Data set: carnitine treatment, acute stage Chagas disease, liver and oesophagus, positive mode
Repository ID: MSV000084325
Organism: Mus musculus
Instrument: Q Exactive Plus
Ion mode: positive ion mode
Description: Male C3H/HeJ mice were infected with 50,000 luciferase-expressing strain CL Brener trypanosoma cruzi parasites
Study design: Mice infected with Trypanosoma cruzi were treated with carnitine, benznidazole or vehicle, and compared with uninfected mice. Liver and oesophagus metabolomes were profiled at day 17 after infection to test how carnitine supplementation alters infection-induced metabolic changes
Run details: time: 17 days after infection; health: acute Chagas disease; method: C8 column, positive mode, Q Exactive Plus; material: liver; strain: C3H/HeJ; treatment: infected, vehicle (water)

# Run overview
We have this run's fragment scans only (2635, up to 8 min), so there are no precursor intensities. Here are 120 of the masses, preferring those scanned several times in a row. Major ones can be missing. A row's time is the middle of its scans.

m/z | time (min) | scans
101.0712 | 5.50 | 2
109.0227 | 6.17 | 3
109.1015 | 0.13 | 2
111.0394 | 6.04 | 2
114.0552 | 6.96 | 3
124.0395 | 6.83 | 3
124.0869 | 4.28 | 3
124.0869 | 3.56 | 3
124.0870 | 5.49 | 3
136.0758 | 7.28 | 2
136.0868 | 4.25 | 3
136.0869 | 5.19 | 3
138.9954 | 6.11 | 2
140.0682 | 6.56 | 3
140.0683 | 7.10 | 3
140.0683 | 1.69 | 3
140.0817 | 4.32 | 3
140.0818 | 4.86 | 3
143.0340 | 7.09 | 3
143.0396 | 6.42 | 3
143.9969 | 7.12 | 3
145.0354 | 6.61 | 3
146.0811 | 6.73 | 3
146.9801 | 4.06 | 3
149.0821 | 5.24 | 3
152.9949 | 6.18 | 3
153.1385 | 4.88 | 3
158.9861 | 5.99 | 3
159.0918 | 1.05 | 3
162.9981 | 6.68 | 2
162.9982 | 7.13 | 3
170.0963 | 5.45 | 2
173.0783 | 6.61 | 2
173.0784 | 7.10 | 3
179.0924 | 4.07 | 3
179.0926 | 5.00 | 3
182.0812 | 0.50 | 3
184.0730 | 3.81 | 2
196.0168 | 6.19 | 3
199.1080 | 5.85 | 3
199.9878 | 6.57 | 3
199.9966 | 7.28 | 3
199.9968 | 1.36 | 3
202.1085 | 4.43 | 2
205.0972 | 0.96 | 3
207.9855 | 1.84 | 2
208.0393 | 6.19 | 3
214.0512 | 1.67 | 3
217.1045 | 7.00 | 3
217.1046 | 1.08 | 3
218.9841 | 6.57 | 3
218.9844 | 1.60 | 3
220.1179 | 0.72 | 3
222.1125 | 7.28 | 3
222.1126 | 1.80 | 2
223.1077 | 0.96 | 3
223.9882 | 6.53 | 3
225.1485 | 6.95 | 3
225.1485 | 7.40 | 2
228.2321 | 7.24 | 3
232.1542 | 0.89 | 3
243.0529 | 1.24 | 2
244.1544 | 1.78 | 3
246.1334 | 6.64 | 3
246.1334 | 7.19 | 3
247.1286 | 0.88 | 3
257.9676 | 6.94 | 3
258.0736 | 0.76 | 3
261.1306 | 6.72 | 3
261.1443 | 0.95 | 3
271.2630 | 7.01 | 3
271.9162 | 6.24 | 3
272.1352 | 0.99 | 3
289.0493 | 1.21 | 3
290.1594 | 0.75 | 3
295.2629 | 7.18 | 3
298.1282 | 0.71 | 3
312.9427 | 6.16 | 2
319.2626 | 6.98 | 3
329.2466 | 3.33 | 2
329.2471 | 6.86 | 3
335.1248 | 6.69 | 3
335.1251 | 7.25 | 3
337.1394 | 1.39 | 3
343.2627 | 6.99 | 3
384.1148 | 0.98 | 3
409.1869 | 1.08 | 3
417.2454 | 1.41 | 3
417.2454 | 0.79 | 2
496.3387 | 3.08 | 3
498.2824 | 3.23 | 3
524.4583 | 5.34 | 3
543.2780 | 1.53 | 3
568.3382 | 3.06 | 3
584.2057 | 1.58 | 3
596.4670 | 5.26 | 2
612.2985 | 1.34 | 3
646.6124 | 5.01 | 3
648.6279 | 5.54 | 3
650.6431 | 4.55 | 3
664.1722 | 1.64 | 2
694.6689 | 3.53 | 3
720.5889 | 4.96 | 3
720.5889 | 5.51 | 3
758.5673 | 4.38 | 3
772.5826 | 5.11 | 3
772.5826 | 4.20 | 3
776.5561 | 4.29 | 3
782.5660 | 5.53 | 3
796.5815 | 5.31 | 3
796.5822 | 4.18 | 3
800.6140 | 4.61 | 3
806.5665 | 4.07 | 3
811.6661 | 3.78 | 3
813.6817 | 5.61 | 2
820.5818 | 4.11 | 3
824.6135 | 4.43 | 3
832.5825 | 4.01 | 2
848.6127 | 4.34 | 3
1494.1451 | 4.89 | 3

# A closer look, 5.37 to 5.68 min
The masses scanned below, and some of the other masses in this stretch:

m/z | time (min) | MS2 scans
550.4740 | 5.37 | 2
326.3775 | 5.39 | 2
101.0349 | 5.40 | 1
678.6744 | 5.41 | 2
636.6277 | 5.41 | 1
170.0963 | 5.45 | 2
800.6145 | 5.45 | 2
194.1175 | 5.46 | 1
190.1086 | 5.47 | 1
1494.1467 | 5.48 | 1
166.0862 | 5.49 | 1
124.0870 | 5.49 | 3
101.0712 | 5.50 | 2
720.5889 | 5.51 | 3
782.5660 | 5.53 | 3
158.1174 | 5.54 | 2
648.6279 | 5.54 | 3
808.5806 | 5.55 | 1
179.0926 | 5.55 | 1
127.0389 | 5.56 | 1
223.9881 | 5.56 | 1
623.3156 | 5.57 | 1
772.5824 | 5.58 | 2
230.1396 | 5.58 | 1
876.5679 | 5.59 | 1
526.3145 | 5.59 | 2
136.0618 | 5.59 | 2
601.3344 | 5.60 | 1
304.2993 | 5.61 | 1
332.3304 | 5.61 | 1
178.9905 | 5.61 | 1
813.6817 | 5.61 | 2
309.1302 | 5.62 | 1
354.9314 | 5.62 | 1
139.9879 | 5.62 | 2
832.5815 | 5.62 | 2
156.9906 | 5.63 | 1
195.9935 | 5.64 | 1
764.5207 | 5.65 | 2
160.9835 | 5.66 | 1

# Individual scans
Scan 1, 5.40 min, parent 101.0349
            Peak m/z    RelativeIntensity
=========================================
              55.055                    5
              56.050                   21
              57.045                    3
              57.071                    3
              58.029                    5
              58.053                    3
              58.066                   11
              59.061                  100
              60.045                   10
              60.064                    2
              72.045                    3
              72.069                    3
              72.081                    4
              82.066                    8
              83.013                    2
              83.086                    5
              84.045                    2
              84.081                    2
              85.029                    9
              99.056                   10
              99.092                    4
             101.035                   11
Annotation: Likely formula C3H4N2O2 ([M+H]+, ion C3H5N2O2+). Some main peaks are unassigned, so the spectrum may be mixed.

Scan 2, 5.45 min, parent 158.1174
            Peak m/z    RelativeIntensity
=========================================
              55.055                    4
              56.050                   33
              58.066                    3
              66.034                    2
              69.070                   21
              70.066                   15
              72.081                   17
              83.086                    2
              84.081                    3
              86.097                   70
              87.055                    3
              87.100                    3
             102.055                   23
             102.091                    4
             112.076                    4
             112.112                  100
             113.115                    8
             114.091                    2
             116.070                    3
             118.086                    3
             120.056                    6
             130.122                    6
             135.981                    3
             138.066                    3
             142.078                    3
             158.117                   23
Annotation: Likely formula C8H15NO2 ([M+H]+, ion C8H16NO2+).
Chance of each structure for C8H15NO2 [M+H]+:
  2-(ethenylamino)-4-methylpentanoic acid, C=CNC(CC(C)C)C(=O)O: 13%
  2-methyl-4-(2-methylpropyl)-1,3-oxazolidin-5-one, CC(C)CC1NC(C)OC1=O: 4%
  something else: 83%
Peak assignments:
  55.055 C4H7+
  56.050 C3H6N+
  69.070 C5H9+ (C3H7NO2 lost)
  70.066 C4H8N+ (C4H8O2 lost)
  72.081 C4H10N+ (C4H6O2 lost)
  86.097 C5H12N+ (C3H4O2 lost)
  102.055 C4H8NO2+ (C4H8 lost)
  112.112 C7H14N+ (CH2O2 lost)
  130.122 C7H16NO+ (CO lost)
  158.117 C8H16NO2+ precursor

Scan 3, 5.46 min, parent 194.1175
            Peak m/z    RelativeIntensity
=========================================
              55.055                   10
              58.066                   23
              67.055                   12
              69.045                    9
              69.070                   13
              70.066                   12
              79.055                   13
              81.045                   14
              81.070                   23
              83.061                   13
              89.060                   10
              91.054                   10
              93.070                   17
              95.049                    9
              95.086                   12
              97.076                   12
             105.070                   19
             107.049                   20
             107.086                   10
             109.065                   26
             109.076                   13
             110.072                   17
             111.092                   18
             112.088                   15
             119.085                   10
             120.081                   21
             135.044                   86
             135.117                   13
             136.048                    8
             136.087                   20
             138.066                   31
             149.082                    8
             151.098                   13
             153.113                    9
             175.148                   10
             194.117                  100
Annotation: Likely formula C11H15NO2 ([M+H]+, ion C11H16NO2+).
Peak assignments:
  55.055 C4H7+
  58.066 C3H8N+
  67.055 C5H7+
  69.070 C5H9+
  70.066 C4H8N+
  79.055 C6H7+
  81.070 C6H9+
  91.054 C7H7+
  93.070 C7H9+
  95.049 C6H7O+ (C5H9NO lost)
  95.086 C7H11+ (C4H5NO2 lost)
  105.070 C8H9+ (C3H7NO2 lost)
  107.049 C7H7O+ (C4H9NO lost)
  107.086 C8H11+ (C3H5NO2 lost)
  109.065 C7H9O+ (C4H7NO lost)
  119.085 C9H11+ (C2H5NO2 lost)
  120.081 C8H10N+ (C3H6O2 lost)
  135.044 C8H7O2+ (C3H9N lost)
  135.117 C10H15+ (CHNO2 lost)
  194.117 C11H16NO2+ precursor

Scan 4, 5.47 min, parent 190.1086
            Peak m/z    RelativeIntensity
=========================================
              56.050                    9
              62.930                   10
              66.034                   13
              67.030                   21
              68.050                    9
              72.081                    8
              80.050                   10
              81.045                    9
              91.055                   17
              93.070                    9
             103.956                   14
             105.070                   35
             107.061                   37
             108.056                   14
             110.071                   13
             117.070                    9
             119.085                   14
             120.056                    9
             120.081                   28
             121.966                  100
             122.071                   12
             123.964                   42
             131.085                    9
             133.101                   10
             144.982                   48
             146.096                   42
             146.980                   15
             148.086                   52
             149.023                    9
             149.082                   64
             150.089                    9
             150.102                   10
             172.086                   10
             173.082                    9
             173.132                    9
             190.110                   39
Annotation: The ion is C9H12N5+.
Peak assignments:
  56.050 C3H6N+
  66.034 C4H4N+
  67.030 C3H3N2+
  68.050 C4H6N+
  80.050 C5H6N+
  81.045 C4H5N2+
  107.061 C6H7N2+ (C3H5N3 lost)
  108.056 C5H6N3+ (C4H6N2 lost)
  110.071 C5H8N3+ (C4H4N2 lost)
  120.056 C6H6N3+ (C3H6N2 lost)
  122.071 C6H8N3+ (C3H4N2 lost)
  148.086 C8H10N3+ (CH2N2 lost)
  149.082 C7H9N4+ (C2H3N lost)
  150.102 C8H12N3+ (CN2 lost)
  173.082 C9H9N4+ (NH3 lost)
  190.110 C9H12N5+ precursor

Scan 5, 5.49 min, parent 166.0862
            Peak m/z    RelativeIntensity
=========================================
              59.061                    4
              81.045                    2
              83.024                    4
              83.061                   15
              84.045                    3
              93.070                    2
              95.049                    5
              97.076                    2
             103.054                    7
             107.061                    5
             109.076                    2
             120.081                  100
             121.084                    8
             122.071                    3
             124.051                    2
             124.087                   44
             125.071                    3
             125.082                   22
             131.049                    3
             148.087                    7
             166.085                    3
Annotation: Likely Phenylalanine, NC(Cc1ccccc1)C(=O)O (C9H11NO2, [M+H]+). Likely class: Carboxylic acids and derivatives.
Chance of each structure for C9H11NO2 [M+H]+:
  Phenylalanine, NC(Cc1ccccc1)C(=O)O: 88%
  something else: 12%
Peak assignments:
  95.049 C6H7O+ (C3H5NO lost)
  103.054 C8H7+ (CH5NO2 lost)
  120.081 C8H10N+ phenylalanine immonium
  166.085 C9H12NO2+ precursor

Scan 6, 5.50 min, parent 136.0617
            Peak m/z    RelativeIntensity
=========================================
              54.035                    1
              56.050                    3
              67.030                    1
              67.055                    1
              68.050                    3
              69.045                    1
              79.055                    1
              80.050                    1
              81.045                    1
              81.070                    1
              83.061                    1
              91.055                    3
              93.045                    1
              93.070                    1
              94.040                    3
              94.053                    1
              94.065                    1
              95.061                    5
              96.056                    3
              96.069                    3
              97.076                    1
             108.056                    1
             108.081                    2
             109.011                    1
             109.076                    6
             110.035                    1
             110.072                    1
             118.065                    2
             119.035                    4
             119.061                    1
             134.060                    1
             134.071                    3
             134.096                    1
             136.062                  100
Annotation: The ion is C5H6N5+.

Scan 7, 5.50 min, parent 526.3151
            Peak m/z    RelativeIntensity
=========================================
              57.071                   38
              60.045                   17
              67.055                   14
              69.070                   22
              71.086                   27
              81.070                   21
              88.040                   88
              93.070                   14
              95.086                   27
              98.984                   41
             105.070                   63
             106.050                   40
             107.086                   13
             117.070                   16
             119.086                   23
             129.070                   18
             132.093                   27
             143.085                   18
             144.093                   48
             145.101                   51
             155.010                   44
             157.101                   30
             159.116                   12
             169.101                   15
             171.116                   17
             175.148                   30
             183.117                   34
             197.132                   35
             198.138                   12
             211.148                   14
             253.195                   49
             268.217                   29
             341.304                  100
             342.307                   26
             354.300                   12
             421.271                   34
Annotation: Tentatively the lipid LPS 18:0 (C24H48NO9P, [M+H]+).
Peak assignments:
  57.071 C4H9+
  60.045 C2H6NO+
  67.055 C5H7+
  69.070 C5H9+
  71.086 C5H11+
  81.070 C6H9+
  88.040 C3H6NO2+
  93.070 C7H9+
  95.086 C7H11+
  98.984 H4O4P+
  105.070 C8H9+
  106.050 C3H8NO3+
  107.086 C8H11+
  117.070 C9H9+
  119.086 C9H11+
  129.070 C10H9+
  143.085 C11H11+
  145.101 C11H13+
  155.010 C3H8O5P+
  157.101 C12H13+
  159.116 C12H15+
  169.101 C13H13+
  171.116 C13H15+
  175.148 C13H19+
  183.117 C14H15+
  197.132 C15H17+
  211.148 C16H19+
  341.304 C21H41O3+
  354.300 C21H40NO3+
  421.271 C21H42O6P+

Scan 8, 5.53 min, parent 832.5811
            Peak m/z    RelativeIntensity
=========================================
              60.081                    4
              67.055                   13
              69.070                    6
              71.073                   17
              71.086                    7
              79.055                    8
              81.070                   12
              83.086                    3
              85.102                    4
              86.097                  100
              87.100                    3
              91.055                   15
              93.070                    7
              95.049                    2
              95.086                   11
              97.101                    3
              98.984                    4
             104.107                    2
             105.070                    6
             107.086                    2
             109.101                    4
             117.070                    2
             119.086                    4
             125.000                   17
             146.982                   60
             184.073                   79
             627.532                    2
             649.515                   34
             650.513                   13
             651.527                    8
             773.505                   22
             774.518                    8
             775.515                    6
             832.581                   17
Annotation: Best ion formula, uncertain: C46H84NNaO8P+. Likely class: Glycerophospholipids.
Peak assignments:
  60.081 C3H10N+
  67.055 C5H7+
  69.070 C5H9+
  71.086 C5H11+
  79.055 C6H7+
  81.070 C6H9+
  85.102 C6H13+
  86.097 C5H12N+
  91.055 C7H7+
  93.070 C7H9+
  95.086 C7H11+
  105.070 C8H9+
  119.086 C9H11+
  146.982 C2H5NaO4P+
  832.581 C46H84NNaO8P+ precursor

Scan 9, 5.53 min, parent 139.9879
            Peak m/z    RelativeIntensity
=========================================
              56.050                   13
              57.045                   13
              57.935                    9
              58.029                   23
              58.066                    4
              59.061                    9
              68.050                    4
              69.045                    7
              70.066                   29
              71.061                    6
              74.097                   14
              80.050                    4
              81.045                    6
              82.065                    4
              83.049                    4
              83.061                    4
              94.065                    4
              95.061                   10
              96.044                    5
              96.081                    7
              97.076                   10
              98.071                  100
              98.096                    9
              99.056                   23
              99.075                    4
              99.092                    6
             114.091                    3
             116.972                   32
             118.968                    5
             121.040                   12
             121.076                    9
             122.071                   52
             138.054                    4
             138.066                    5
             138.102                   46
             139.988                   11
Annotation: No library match. Formula: undetermined.

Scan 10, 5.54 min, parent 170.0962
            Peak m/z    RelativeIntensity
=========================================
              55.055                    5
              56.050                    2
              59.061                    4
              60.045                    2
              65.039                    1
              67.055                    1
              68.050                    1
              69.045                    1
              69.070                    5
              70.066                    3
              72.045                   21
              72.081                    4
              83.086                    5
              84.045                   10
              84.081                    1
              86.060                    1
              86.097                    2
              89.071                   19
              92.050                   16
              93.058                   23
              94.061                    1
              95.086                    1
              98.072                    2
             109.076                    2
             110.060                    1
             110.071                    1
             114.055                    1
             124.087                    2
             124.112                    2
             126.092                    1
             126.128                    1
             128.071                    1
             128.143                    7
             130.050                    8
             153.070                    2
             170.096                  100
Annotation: The ion is C12H12N+.

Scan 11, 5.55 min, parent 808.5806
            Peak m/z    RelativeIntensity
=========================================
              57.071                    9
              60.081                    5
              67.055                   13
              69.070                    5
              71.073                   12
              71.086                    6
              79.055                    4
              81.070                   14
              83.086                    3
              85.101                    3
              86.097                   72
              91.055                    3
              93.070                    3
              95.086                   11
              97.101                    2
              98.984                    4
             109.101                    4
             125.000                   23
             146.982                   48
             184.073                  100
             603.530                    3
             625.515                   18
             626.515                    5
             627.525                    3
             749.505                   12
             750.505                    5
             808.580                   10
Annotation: Best ion formula, uncertain: C44H84NNaO8P+. Likely class: Glycerophospholipids.
Peak assignments:
  57.071 C4H9+
  60.081 C3H10N+
  67.055 C5H7+
  69.070 C5H9+
  71.086 C5H11+
  79.055 C6H7+
  81.070 C6H9+
  86.097 C5H12N+
  95.086 C7H11+
  109.101 C8H13+
  146.982 C2H5NaO4P+
  750.505 C40H74NNaO8P+ (C4H10 lost)
  808.580 C44H84NNaO8P+ precursor

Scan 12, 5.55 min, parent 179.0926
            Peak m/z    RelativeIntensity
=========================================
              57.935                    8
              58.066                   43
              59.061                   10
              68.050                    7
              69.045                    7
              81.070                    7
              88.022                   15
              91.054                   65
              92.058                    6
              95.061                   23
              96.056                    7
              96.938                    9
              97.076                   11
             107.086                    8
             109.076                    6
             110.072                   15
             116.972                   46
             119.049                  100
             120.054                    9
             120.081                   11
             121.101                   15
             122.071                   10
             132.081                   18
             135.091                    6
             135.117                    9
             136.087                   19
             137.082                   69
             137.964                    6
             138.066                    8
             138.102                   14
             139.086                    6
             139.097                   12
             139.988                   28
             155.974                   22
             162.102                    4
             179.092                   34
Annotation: Best ion formula, uncertain: C8H11N4O+.

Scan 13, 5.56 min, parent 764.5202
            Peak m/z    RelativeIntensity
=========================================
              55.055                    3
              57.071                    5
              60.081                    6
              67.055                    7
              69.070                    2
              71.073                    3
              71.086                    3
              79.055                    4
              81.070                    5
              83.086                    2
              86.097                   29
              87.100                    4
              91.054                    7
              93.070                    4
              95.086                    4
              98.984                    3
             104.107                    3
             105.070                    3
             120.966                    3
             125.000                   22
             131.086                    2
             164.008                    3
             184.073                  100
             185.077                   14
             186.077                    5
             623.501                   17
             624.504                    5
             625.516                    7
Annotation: Best ion formula, uncertain: C43H75NO8P+.
Peak assignments:
  57.071 C4H9+
  60.081 C3H10N+
  67.055 C5H7+
  79.055 C6H7+
  81.070 C6H9+
  86.097 C5H12N+
  91.054 C7H7+
  95.086 C7H11+
  125.000 C2H6O4P+
  184.073 C5H15NO4P+

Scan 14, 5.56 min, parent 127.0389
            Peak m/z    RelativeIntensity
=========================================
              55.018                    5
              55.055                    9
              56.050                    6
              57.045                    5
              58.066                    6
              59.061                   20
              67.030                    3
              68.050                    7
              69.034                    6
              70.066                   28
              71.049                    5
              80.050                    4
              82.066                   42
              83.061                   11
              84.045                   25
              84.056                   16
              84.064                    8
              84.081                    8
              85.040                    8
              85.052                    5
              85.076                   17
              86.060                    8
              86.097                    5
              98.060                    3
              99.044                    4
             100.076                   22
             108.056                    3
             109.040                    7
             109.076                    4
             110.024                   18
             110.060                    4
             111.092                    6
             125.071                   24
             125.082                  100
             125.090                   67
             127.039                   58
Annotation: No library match. Formula: undetermined. Fragments with one fitting formula: 85.040 C3H5N2O+, 71.049 C4H7O+, 69.034 C4H5O+, 57.045 C2H5N2+, 55.055 C4H7+.

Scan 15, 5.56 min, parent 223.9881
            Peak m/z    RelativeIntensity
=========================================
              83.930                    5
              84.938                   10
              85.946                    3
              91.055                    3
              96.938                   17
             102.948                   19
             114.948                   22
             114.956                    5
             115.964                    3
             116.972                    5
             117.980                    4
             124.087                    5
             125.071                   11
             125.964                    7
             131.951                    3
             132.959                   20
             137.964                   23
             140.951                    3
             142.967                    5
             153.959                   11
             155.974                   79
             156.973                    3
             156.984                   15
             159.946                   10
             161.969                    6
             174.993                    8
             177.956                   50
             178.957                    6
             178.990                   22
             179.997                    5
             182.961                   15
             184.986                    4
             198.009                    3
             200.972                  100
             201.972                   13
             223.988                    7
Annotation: Reads as inorganic or metal-containing ion.

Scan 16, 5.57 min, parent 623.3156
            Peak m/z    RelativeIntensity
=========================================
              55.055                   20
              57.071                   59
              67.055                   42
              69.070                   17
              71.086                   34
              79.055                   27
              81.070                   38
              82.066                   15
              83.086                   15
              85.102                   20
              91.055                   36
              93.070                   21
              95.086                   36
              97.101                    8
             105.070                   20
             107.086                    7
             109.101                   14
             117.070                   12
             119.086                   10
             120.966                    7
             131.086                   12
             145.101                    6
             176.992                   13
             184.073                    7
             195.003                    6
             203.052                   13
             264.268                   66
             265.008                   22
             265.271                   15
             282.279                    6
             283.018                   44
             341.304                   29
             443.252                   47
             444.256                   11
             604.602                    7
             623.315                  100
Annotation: The ion is C27H53NaO12P+. Another ion of the same compound would help confirm this.
Peak assignments:
  55.055 C4H7+
  57.071 C4H9+
  67.055 C5H7+
  69.070 C5H9+
  71.086 C5H11+
  79.055 C6H7+
  81.070 C6H9+
  83.086 C6H11+
  85.102 C6H13+
  91.055 C7H7+
  93.070 C7H9+
  95.086 C7H11+
  97.101 C7H13+
  105.070 C8H9+
  107.086 C8H11+
  109.101 C8H13+
  117.070 C9H9+
  119.086 C9H11+
  131.086 C10H11+
  145.101 C11H13+
  176.992 C3H7NaO5P+
  195.003 C3H9NaO6P+
  203.052 C6H12NaO6+
  265.008 C6H11NaO8P+
  283.018 C6H13NaO9P+
  341.304 C21H41O3+
  443.252 C21H41NaO6P+
  623.315 C27H53NaO12P+ precursor

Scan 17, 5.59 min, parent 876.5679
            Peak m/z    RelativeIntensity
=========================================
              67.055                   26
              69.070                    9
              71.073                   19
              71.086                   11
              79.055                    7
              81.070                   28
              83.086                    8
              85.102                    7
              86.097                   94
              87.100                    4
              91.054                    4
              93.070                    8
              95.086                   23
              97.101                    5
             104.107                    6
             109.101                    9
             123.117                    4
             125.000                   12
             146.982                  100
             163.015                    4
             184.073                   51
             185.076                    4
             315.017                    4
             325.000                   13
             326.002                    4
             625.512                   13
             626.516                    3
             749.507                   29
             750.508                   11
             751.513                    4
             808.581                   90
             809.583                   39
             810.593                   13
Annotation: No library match. Formula: undetermined. Fragments with one fitting formula: 109.101 C8H13+, 104.107 C5H14NO+, 97.101 C7H13+, 95.086 C7H11+, 93.070 C7H9+, 86.097 C5H12N+, 85.102 C6H13+, 83.086 C6H11+, 81.070 C6H9+, 79.055 C6H7+, 71.086 C5H11+, 69.070 C5H9+, 67.055 C5H7+.

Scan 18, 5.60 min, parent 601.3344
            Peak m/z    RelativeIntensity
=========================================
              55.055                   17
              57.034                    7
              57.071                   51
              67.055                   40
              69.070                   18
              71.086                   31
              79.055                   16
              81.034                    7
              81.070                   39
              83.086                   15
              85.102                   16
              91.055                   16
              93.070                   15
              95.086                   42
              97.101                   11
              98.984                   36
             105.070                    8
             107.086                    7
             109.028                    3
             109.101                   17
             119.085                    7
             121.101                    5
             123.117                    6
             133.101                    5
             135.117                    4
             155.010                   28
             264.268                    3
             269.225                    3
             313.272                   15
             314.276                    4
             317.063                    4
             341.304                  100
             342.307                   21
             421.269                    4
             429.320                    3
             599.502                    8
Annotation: Tentatively the lipid LPI 18:0 (C27H53O12P, [M+H]+).
Peak assignments:
  55.055 C4H7+
  57.034 C3H5O+
  57.071 C4H9+
  67.055 C5H7+
  69.070 C5H9+
  71.086 C5H11+
  79.055 C6H7+
  81.034 C5H5O+
  81.070 C6H9+
  83.086 C6H11+
  85.102 C6H13+
  91.055 C7H7+
  93.070 C7H9+
  95.086 C7H11+
  97.101 C7H13+
  98.984 H4O4P+
  105.070 C8H9+
  107.086 C8H11+
  109.101 C8H13+
  119.085 C9H11+
  121.101 C9H13+
  123.117 C9H15+
  133.101 C10H13+
  155.010 C3H8O5P+
  313.272 C19H37O3+
  317.063 C9H18O10P+
  341.304 C21H41O3+

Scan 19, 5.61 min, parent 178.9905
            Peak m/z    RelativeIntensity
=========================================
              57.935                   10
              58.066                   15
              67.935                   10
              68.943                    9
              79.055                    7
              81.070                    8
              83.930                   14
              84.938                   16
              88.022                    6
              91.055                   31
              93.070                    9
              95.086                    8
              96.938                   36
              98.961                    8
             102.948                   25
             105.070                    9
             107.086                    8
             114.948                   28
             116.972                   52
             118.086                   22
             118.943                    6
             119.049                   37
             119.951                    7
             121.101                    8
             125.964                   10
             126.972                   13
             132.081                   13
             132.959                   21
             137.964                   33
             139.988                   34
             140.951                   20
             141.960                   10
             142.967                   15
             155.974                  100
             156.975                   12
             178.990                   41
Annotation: Reads as inorganic or metal-containing ion.

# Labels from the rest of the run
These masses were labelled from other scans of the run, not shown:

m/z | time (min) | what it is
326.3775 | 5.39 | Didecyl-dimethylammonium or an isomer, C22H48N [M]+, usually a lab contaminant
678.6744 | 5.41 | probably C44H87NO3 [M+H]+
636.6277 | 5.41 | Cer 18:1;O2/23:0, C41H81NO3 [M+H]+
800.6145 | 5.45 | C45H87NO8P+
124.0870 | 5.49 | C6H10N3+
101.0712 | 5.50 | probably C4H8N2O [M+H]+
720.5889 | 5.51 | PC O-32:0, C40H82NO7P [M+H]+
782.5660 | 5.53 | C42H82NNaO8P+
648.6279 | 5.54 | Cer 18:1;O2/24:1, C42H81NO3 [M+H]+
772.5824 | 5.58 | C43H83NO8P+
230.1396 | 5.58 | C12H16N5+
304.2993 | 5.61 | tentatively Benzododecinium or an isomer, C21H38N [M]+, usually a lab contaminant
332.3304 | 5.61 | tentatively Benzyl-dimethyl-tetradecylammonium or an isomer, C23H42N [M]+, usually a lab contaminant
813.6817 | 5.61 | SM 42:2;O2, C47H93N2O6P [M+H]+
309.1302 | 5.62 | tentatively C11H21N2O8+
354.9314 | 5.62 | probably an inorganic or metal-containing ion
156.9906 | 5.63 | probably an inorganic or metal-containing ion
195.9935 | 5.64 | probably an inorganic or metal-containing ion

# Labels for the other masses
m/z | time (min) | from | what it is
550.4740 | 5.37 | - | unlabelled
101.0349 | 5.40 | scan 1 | probably C3H4N2O2 [M+H]+ (the spectrum may be mixed)
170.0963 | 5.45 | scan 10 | probably C12H12N+
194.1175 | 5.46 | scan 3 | probably C11H15NO2 [M+H]+
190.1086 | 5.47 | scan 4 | C9H12N5+
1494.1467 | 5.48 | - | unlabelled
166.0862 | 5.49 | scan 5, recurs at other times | likely Phenylalanine, C9H11NO2 [M+H]+ (perhaps background, or a peak's tail)
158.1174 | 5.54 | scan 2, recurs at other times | probably C8H15NO2 [M+H]+ (perhaps background, or a peak's tail)
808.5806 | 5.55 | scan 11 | tentatively C44H84NNaO8P+
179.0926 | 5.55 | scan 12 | tentatively C8H11N4O+
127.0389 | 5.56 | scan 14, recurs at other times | unlabelled (perhaps background, or a peak's tail)
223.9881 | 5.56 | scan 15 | probably an inorganic or metal-containing ion
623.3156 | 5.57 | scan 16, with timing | probably [M+Na]+ of the molecule that gives 601.3344 (tentatively LPI 18:0)
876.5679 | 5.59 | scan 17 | unlabelled
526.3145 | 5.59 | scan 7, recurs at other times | tentatively LPS 18:0, C24H48NO9P [M+H]+ (perhaps background, or a peak's tail)
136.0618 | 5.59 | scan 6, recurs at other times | probably C5H6N5+ (perhaps background, or a peak's tail)
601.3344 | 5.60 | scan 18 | tentatively LPI 18:0, C27H53O12P [M+H]+
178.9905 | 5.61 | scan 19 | probably an inorganic or metal-containing ion
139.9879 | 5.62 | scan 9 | unlabelled
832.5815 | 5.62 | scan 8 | tentatively C46H84NNaO8P+
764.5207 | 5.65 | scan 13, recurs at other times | tentatively C43H75NO8P+ (perhaps background, or a peak's tail)
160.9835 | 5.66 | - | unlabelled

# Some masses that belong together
- At 5.60 min, 2 masses probably come from one molecule, tentatively LPI 18:0 (C27H53O12P): 601.3344 [M+H]+ and 623.3156 [M+Na]+.